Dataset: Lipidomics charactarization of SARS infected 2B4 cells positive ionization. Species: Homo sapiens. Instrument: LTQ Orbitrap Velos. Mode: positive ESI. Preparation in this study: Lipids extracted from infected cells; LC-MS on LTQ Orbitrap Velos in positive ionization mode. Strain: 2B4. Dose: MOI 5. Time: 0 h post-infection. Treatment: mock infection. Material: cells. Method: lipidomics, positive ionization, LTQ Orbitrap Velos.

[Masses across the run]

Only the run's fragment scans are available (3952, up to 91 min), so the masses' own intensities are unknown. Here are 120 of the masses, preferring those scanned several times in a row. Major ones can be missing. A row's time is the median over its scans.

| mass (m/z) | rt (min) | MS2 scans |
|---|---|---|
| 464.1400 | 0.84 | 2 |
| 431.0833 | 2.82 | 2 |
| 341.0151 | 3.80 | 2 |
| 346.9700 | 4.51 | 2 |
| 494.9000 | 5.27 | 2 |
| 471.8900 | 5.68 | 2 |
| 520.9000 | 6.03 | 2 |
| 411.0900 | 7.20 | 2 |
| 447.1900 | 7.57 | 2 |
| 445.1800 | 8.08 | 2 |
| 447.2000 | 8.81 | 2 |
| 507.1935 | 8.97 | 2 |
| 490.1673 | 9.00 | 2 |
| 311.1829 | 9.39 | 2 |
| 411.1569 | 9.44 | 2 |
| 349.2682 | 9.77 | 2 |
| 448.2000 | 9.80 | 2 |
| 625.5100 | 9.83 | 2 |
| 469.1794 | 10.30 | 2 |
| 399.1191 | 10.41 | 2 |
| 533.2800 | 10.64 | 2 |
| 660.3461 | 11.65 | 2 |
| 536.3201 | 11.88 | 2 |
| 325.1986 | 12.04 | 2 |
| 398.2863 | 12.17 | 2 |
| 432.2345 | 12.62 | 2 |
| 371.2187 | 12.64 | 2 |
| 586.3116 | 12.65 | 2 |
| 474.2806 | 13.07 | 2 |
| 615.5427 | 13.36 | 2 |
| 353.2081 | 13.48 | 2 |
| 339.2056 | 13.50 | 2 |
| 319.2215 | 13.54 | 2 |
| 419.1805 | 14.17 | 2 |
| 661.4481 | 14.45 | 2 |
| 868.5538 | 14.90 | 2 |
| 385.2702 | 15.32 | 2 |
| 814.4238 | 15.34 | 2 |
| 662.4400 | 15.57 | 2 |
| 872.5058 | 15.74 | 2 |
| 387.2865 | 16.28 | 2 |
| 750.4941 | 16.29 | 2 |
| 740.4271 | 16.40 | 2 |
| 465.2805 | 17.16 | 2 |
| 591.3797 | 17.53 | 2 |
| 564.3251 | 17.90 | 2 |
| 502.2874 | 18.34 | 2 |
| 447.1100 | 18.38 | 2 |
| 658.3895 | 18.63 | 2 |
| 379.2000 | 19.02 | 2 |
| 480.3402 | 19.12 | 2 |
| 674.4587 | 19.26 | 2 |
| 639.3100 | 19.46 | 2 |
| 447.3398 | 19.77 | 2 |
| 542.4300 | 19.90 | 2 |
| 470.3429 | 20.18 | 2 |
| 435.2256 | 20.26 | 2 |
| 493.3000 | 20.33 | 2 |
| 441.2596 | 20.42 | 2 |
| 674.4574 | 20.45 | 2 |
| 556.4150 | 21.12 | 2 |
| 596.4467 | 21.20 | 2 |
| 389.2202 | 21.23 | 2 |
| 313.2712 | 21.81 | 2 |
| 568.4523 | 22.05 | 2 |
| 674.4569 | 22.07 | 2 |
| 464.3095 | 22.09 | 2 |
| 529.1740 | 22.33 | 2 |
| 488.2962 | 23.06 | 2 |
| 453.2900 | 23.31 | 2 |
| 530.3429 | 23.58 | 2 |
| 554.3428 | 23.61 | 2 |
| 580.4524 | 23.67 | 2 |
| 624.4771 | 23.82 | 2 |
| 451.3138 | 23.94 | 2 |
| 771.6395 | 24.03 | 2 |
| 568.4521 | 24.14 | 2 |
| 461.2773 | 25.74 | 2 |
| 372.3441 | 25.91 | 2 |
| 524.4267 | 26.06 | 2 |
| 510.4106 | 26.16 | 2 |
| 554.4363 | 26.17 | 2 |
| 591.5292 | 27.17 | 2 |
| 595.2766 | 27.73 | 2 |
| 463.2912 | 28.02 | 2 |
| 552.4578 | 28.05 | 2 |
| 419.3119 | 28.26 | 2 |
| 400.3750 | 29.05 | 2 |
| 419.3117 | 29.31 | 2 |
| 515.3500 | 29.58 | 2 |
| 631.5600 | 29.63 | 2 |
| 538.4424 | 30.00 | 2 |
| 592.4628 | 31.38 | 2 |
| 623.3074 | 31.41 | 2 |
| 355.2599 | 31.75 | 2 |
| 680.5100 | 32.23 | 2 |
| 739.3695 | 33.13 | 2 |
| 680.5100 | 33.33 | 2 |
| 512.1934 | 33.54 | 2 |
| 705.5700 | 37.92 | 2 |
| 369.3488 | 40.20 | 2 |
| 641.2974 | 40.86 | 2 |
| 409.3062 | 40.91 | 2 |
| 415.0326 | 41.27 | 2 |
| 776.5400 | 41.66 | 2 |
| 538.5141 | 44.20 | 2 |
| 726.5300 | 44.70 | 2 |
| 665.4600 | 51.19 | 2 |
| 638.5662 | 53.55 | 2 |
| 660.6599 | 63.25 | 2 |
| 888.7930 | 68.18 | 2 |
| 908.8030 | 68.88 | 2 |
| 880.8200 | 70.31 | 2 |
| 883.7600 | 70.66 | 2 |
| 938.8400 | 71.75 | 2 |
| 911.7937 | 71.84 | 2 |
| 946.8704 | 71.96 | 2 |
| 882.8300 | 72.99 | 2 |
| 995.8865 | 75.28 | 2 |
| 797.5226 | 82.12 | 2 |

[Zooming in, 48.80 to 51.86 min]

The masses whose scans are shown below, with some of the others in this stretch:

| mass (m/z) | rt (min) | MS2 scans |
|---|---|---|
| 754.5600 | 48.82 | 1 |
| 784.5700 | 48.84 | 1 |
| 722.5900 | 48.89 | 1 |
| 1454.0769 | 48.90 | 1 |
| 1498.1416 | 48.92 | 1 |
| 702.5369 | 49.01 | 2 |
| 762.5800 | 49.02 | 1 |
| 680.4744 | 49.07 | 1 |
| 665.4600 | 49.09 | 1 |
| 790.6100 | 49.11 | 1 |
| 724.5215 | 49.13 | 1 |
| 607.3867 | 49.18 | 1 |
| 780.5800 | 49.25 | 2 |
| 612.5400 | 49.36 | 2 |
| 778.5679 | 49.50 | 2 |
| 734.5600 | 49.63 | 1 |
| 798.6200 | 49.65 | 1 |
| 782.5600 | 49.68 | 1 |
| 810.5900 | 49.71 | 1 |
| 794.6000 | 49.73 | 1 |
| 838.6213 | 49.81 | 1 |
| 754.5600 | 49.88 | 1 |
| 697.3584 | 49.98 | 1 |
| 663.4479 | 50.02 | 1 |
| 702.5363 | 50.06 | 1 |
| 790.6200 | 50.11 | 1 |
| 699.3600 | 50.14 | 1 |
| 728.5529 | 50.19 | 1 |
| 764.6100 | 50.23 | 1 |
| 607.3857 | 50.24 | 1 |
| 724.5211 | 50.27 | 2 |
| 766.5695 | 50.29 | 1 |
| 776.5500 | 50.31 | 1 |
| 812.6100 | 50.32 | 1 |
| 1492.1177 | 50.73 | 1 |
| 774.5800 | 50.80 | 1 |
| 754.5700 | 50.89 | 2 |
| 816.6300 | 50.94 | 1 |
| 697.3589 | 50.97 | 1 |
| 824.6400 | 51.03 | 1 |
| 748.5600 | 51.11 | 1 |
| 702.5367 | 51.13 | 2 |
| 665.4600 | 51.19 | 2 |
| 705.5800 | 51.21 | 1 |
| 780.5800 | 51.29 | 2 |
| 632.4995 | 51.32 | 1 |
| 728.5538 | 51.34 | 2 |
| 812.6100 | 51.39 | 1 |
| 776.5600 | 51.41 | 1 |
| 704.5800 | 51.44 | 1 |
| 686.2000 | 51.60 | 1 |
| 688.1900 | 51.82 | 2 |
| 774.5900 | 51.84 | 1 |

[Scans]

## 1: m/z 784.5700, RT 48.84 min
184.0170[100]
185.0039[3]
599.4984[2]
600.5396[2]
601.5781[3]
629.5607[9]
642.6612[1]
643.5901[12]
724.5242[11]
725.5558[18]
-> Ion formula probably C44H81NO8P+. The selected precursor is its M+2 isotope peak.

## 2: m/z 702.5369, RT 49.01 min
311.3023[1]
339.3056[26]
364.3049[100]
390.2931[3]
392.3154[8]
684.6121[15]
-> The ion is C39H77NO7P+. A better scan would help confirm this.

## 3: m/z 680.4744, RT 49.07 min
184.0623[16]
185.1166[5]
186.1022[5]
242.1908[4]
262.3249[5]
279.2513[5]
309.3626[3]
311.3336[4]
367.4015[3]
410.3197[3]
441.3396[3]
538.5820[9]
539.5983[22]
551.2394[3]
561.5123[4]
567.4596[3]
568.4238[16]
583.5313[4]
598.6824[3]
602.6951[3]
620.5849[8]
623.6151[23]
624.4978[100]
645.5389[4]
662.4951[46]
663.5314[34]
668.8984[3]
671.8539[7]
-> Ion formula probably C42H67NO4P+. Another ion of the same compound would help confirm this.

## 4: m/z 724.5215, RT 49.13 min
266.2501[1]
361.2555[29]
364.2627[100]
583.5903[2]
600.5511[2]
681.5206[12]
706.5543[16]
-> Ion formula probably C41H75NO7P+. Class: Glycerophospholipids.
Peak assignments:
364.2627 C25H34NO+

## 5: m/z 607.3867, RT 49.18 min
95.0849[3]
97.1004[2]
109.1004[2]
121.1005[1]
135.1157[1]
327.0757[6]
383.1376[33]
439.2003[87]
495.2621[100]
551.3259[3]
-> Ion C38H56O4P+, likely [M+H]+ of C38H55O4P; structure open. Class: Organic phosphoric acids and derivatives.
Peak assignments:
327.0757 C18H16O4P+
383.1376 C22H24O4P+
439.2003 C26H32O4P+
495.2621 C30H40O4P+
Structure candidates for C38H55O4P [M+H]+, most likely first:
16% CC(C)(C)c1ccc(OP(=O)(Oc2ccc(C(C)(C)C)cc2C(C)(C)C)Oc2ccc(C(C)(C)C)cc2C(C)(C)C)cc1 (in silico)
4% (2-tert-butylphenyl) bis(2,4-ditert-butylphenyl) phosphate, CC(C)(C)c1ccc(OP(=O)(Oc2ccccc2C(C)(C)C)Oc2ccc(C(C)(C)C)cc2C(C)(C)C)c(C(C)(C)C)c1
80% none of these

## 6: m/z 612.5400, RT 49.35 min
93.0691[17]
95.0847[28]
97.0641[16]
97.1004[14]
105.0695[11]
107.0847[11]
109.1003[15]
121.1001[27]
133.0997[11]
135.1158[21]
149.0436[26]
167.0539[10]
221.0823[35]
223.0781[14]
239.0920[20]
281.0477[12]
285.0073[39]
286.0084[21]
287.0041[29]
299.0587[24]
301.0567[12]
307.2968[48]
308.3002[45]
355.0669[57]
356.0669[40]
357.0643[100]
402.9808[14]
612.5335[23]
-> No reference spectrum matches. Formula: undetermined. Low-mass fragments fit 135.1158 C10H15+, 133.0997 C10H13+, 121.1001 C9H13+, 109.1003 C8H13+, 107.0847 C8H11+, 105.0695 C8H9+, 97.1004 C7H13+, 95.0847 C7H11+, 93.0691 C7H9+.

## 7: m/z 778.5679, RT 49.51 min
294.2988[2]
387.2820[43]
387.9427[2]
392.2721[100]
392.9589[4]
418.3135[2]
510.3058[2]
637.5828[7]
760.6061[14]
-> The ion is C45H81NO7P+. A better scan would help confirm this.

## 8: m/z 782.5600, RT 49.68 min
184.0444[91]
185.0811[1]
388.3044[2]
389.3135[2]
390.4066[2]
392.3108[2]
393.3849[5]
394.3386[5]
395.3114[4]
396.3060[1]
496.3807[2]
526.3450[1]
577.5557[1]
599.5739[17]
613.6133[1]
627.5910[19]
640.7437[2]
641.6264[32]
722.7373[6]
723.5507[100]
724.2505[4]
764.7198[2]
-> A weak lead: PC 34:1, C42H82NO8P, [M+Na]+.
Peak assignments:
599.5739 C41H75O2+

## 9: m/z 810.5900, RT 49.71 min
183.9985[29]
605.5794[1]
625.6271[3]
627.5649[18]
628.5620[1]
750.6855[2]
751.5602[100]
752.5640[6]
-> Ion C46H85NO8P+, likely [M+H]+ of C46H84NO8P; structure open. Class: Glycerophospholipids. A better scan would help confirm this.
Peak assignments:
183.9985 C3H7NO6P+
627.5649 C42H75O3+
751.5602 C44H80O7P+ loss of C2H5NO

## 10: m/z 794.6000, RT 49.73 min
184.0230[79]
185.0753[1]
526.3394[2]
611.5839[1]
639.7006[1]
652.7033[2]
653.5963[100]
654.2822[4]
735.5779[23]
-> Ion formula probably C46H85NO7P+.

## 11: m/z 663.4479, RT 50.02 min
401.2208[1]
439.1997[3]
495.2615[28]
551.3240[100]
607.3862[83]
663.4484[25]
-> Tentatively Tris(2,4-di-tert-butylphenyl)phosphate, CC(C)(C)c1ccc(OP(=O)(Oc2ccc(C(C)(C)C)cc2C(C)(C)C)Oc2ccc(C(C)(C)C)cc2C(C)(C)C)c(C(C)(C)C)c1 (C42H63O4P, [M+H]+). Class: Organic phosphoric acids and derivatives.
Peak assignments:
495.2615 C30H40O4P+
551.3240 C34H48O4P+
607.3862 C38H56O4P+ loss of C4H8
663.4484 precursor
Structure candidates for C42H63O4P [M+H]+, most likely first:
50% Tris(2,4-di-tert-butylphenyl)phosphate, CC(C)(C)c1ccc(OP(=O)(Oc2ccc(C(C)(C)C)cc2C(C)(C)C)Oc2ccc(C(C)(C)C)cc2C(C)(C)C)c(C(C)(C)C)c1
50% none of these

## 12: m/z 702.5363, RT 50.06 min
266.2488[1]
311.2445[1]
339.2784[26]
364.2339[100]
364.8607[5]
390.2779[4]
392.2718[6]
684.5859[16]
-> Ion formula probably C39H77NO7P+. Class: Glycerophospholipids. A better scan would help confirm this.

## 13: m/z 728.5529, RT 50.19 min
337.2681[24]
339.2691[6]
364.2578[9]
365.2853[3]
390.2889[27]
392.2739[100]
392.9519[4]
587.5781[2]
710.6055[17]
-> Ion formula probably C41H79NO7P+.

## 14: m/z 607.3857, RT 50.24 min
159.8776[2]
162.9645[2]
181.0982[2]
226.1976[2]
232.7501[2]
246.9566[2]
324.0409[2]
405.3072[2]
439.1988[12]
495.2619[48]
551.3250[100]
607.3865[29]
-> Ion C38H56O4P+, likely [M+H]+ of C38H55O4P; structure open.
Peak assignments:
439.1988 C26H32O4P+
495.2619 C30H40O4P+
551.3250 C34H48O4P+ loss of C4H8
607.3865 precursor
Structure candidates for C38H55O4P [M+H]+, most likely first:
12% CC(C)(C)c1ccc(OP(=O)(Oc2ccc(C(C)(C)C)cc2C(C)(C)C)Oc2ccc(C(C)(C)C)cc2C(C)(C)C)cc1 (in silico)
4% (2-tert-butylphenyl) bis(2,4-ditert-butylphenyl) phosphate, CC(C)(C)c1ccc(OP(=O)(Oc2ccccc2C(C)(C)C)Oc2ccc(C(C)(C)C)cc2C(C)(C)C)c(C(C)(C)C)c1
3% CC(C)(C)CC(C)(C)c1ccc(OP(=O)(Oc2ccc(C(C)(C)C)cc2)Oc2ccc(C(C)(C)CC(C)(C)C)cc2)cc1 (in silico)
81% none of these

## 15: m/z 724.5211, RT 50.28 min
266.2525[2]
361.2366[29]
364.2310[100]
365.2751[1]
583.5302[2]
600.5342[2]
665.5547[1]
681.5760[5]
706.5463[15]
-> The ion is C41H75NO7P+. A better scan would help confirm this.

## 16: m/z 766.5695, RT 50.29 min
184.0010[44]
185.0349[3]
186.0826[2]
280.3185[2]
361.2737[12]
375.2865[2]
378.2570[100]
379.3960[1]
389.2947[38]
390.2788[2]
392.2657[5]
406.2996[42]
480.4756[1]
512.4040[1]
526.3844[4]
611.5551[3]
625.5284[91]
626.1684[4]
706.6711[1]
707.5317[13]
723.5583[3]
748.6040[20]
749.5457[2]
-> Ion formula probably C44H81NO7P+. A better scan would help confirm this.
Peak assignments:
361.2737 C26H35N+•
625.5284 C38H74O4P+
707.5317 C42H76O6P+ loss of C2H5NO

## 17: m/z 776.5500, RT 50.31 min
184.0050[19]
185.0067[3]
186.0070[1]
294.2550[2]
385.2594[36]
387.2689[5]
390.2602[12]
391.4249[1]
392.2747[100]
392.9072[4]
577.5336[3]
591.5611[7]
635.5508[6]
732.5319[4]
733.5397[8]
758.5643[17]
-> Ion C45H79NO7P+, likely [M+H]+ of C45H78NO7P; structure open. Class: Glycerophospholipids. A better scan would help confirm this.
Peak assignments:
385.2594 C24H35NO3+•
390.2602 C23H36NO4+
392.2747 C23H38NO4+

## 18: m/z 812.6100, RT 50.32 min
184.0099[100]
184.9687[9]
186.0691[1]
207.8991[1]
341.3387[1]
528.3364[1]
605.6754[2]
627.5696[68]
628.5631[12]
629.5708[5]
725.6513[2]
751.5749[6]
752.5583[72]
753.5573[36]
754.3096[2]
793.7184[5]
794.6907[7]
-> Ion formula probably C46H87NO8P+. A better scan would help confirm this.

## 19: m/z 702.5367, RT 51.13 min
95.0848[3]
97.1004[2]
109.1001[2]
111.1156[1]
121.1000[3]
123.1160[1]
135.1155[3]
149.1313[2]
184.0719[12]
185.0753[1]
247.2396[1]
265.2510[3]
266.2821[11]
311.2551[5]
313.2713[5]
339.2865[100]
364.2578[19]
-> Ion C39H77NO7P+, likely [M+H]+ of C39H76NO7P; structure open. Class: Glycerophospholipids.
Peak assignments:
184.0719 C5H15NO4P+
266.2821 C18H36N+
311.2551 C19H35O3+
313.2713 C19H37O3+
339.2865 C21H39O3+
364.2578 C18H39NO4P+

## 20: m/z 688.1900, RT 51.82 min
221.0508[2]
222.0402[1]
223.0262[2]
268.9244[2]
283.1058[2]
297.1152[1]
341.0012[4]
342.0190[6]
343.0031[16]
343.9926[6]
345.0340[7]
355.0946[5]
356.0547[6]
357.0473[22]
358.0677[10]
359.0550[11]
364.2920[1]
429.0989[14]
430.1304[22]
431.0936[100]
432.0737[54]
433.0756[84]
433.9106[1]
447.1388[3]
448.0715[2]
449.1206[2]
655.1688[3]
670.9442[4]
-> Ion C24H39N3O18P+; neutral C24H38N3O18P, RDBE 8; structure open.

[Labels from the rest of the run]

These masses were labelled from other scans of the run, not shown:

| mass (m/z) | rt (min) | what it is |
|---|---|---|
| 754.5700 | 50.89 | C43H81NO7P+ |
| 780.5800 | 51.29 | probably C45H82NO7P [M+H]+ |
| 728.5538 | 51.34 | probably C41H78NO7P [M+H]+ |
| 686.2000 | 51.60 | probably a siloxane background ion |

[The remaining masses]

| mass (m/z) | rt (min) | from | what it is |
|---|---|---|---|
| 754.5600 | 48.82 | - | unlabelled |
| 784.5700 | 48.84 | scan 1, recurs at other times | perhaps an isotope peak of C44H81NO8P+ (perhaps background, or a peak's tail) |
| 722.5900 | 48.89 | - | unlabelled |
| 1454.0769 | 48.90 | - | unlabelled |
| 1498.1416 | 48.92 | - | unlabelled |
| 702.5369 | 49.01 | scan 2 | probably C39H77NO7P+ |
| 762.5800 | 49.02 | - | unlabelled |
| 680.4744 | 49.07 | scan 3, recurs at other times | tentatively C42H67NO4P+ (perhaps background, or a peak's tail) |
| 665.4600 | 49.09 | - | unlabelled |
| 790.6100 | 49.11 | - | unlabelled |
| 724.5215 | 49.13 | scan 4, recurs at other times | tentatively C41H75NO7P+ (perhaps background, or a peak's tail) |
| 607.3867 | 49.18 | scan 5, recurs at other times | probably C38H55O4P [M+H]+ (perhaps background, or a peak's tail) |
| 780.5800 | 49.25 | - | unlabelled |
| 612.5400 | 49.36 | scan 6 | unlabelled |
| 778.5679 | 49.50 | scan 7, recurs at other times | probably C45H81NO7P+ (perhaps background, or a peak's tail) |
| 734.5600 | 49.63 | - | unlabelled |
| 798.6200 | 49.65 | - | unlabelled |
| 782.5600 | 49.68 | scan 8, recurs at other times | tentatively PC 34:1, C42H82NO8P [M+Na]+ (perhaps background, or a peak's tail) |
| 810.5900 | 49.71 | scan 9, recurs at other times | probably C46H84NO8P [M+H]+ (perhaps background, or a peak's tail) |
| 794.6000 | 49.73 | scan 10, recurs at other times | tentatively C46H85NO7P+ (perhaps background, or a peak's tail) |
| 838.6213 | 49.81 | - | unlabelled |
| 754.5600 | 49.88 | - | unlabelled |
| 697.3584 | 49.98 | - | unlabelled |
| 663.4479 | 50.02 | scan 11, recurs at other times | tentatively Tris(2,4-di-tert-butylphenyl)phosphate, C42H63O4P [M+H]+, usually a lab contaminant (perhaps background, or a peak's tail) |
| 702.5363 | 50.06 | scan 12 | tentatively C39H77NO7P+ |
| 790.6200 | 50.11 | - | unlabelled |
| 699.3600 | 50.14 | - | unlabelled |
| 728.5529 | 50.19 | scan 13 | tentatively C41H79NO7P+ |
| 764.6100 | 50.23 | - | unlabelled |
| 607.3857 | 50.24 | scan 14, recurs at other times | probably C38H55O4P [M+H]+ (perhaps background, or a peak's tail) |
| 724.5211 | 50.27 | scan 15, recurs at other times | probably C41H75NO7P+ (perhaps background, or a peak's tail) |
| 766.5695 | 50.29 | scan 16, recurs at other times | tentatively C44H81NO7P+ (perhaps background, or a peak's tail) |
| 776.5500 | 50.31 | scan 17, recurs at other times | probably C45H78NO7P [M+H]+ (perhaps background, or a peak's tail) |
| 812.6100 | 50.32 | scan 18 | tentatively C46H87NO8P+ |
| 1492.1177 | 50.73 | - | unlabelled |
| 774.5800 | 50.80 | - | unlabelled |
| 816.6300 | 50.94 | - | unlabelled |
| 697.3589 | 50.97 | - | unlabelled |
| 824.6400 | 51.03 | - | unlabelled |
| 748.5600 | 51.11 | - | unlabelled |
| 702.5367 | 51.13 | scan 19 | probably C39H76NO7P [M+H]+ |
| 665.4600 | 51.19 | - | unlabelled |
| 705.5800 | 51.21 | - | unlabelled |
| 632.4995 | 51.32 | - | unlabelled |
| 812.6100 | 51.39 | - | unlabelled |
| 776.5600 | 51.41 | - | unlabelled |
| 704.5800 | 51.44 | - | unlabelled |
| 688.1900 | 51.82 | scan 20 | C24H39N3O18P+ |
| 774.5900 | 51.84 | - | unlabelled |